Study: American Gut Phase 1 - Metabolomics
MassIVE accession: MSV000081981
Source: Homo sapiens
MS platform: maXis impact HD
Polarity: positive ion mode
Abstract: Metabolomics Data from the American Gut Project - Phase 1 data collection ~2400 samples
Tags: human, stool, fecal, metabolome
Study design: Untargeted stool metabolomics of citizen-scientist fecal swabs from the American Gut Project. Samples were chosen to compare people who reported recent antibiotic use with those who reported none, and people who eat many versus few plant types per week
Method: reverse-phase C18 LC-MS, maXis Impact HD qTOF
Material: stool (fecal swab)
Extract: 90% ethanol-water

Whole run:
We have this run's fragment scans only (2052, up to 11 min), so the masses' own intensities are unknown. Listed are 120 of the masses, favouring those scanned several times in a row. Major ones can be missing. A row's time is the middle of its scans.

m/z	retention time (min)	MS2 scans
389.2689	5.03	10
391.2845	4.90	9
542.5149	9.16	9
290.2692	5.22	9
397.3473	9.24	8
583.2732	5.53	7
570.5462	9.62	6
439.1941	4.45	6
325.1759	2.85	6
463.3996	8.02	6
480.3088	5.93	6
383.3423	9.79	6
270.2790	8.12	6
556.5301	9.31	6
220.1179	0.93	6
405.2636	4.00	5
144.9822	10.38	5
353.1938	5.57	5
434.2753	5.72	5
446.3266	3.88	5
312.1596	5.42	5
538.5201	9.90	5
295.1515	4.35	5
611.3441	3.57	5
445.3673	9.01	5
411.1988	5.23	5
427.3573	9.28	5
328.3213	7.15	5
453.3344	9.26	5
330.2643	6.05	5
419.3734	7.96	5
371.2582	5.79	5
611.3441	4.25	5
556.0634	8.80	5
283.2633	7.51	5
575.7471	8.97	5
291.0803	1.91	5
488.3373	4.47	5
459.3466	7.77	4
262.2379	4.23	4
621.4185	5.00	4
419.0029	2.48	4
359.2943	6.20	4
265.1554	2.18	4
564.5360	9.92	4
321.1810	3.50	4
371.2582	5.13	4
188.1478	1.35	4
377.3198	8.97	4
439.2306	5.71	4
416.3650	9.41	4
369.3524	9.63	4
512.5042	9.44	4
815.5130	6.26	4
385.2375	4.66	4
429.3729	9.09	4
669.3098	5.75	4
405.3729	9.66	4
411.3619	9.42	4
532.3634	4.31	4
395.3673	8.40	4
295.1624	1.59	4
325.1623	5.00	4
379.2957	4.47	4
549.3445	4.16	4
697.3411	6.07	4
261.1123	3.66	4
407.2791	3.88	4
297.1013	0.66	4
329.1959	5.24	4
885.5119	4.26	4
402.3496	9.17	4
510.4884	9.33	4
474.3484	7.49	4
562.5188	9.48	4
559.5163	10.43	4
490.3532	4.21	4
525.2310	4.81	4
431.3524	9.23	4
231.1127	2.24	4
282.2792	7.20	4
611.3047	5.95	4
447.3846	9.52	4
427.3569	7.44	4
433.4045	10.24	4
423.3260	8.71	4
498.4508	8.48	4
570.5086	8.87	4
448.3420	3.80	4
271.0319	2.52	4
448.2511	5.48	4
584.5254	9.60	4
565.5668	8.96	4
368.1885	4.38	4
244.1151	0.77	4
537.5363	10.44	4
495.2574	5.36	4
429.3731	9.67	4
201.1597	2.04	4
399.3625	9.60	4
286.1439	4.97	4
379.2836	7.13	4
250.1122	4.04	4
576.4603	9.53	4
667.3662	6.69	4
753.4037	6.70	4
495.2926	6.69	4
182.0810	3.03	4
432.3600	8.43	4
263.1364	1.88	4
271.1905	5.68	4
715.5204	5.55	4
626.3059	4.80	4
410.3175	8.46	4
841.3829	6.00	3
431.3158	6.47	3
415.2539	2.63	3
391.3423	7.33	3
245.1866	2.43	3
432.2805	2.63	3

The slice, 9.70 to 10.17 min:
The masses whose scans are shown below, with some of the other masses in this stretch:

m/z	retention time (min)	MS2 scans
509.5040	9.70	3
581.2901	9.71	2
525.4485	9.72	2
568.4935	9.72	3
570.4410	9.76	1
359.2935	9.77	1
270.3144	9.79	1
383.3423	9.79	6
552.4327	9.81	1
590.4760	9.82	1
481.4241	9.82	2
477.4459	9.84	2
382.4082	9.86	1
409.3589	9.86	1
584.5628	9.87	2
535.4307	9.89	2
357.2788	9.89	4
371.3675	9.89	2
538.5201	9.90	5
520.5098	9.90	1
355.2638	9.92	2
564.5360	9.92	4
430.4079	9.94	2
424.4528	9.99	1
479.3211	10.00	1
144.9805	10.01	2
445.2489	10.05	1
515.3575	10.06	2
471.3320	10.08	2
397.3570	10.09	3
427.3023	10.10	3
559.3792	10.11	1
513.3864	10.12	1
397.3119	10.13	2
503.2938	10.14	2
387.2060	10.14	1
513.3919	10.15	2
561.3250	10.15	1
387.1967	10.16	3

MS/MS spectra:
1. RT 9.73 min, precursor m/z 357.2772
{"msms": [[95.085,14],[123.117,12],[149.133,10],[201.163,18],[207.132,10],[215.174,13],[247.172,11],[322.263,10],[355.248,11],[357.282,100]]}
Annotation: By mass alone: 95.085 C7H11+. Formula: undetermined. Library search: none.

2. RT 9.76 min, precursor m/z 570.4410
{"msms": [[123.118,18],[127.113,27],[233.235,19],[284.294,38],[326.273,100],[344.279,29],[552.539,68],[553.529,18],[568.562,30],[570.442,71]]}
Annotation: Tentative composition C29H66NO5P2+.

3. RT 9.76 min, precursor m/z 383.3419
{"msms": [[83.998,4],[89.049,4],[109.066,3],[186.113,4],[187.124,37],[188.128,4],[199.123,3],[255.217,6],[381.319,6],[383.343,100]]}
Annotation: Tentative composition C26H43N2+. A better scan would help confirm this.

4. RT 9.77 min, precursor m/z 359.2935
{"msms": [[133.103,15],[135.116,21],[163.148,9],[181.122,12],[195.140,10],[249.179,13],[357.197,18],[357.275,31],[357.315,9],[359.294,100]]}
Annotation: The ion is C24H39O2+. A better scan would help confirm this.

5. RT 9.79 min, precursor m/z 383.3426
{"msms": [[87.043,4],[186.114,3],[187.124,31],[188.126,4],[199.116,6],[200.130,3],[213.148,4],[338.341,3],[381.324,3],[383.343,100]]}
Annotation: Tentative composition C26H43N2+. A better scan would help confirm this.

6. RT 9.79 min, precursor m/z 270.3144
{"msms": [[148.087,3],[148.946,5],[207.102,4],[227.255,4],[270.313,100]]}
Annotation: Tentative composition C18H40N+. A better scan would help confirm this.

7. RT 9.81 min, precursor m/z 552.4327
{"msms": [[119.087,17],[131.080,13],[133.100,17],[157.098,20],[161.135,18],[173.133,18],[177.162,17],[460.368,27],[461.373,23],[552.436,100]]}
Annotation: By mass alone: 133.100 C10H13+. Formula: undetermined. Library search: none.

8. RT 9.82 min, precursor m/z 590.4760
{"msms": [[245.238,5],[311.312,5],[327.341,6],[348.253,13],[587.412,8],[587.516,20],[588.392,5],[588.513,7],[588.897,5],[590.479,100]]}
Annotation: Formula: undetermined. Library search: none.

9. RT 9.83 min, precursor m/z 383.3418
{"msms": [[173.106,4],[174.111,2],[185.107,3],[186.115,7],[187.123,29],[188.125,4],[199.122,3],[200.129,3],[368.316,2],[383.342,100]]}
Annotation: Tentative composition C26H43N2+. A better scan would help confirm this. Confidence 0.82.
Peaks: 173.106 = C11H13N2+ | 185.107 = C12H13N2+ | 186.115 = C12H14N2+• | 187.123 = C12H15N2+ | 199.122 = C13H15N2+ | 383.342 = C26H43N2+ precursor

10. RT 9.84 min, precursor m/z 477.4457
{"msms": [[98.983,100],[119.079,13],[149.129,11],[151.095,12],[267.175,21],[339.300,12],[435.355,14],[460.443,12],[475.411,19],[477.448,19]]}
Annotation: Formula: undetermined. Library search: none.

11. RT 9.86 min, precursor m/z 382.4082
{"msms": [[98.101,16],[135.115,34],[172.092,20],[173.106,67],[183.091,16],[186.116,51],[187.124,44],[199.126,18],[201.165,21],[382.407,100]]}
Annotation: By mass alone: 173.106 C11H13N2+. Formula: undetermined. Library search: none.

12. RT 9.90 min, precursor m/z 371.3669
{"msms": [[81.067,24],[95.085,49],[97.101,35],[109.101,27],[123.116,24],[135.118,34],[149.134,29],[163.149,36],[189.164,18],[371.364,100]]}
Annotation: The ion is C27H47+. A better scan would help confirm this.

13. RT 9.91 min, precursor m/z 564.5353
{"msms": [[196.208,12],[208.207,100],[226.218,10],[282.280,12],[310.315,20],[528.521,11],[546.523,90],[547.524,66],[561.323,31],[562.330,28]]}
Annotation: The ion is C36H70NO3+.

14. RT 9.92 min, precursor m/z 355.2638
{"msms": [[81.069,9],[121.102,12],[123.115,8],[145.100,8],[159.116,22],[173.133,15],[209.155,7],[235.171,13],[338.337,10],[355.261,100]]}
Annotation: The ion is C24H35O2+. A better scan would help confirm this.

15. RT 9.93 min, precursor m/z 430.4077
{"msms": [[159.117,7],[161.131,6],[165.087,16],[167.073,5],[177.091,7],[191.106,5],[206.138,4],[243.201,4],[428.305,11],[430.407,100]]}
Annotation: By mass alone: 159.117 C12H15+. Formula: undetermined. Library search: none.

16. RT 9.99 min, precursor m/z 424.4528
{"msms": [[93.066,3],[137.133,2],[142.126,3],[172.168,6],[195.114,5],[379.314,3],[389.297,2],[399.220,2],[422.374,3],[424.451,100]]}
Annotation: Tentative composition C28H58NO+. A better scan would help confirm this.

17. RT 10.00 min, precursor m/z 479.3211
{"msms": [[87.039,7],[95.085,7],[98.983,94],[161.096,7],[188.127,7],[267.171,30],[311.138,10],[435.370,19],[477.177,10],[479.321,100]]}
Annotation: By mass alone: 95.085 C7H11+. Formula: undetermined. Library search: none.

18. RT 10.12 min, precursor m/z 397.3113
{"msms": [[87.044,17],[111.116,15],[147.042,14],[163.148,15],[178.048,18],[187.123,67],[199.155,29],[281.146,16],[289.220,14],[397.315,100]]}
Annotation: By mass alone: 111.116 C8H15+, 87.044 C4H7O2+. Formula: undetermined. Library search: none.

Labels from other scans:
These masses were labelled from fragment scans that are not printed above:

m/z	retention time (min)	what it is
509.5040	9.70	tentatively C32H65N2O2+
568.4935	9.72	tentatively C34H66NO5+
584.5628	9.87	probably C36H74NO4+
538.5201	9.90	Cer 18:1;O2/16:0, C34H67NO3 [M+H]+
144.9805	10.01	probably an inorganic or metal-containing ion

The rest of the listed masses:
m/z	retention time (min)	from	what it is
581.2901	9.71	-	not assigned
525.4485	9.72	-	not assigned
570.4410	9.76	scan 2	tentatively C29H66NO5P2+
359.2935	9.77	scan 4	probably C24H39O2+
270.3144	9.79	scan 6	tentatively C18H40N+
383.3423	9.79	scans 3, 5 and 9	tentatively C26H43N2+
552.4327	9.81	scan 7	not assigned
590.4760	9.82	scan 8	not assigned
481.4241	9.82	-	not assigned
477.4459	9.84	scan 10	not assigned
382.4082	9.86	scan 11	not assigned
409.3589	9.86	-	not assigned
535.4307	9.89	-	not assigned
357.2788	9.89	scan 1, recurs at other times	not assigned (perhaps background, or a peak's tail)
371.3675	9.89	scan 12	probably C27H47+
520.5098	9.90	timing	probably [M+H-H2O]+ of the molecule that gives 538.5201 (Cer 18:1;O2/16:0)
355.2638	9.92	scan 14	probably C24H35O2+
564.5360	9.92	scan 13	probably C36H70NO3+
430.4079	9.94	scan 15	not assigned
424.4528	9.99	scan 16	tentatively C28H58NO+
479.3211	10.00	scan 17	not assigned
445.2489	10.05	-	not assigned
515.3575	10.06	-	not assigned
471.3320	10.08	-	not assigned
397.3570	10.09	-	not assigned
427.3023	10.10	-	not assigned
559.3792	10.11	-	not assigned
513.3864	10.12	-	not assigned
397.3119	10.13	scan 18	not assigned
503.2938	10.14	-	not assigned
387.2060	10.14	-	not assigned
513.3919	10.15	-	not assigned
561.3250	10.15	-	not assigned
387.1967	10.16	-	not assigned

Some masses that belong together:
- At 9.90 min, 2 masses probably come from one molecule, Cer 18:1;O2/16:0 (C34H67NO3): 538.5201 [M+H]+ and 520.5098 [M+H-H2O]+.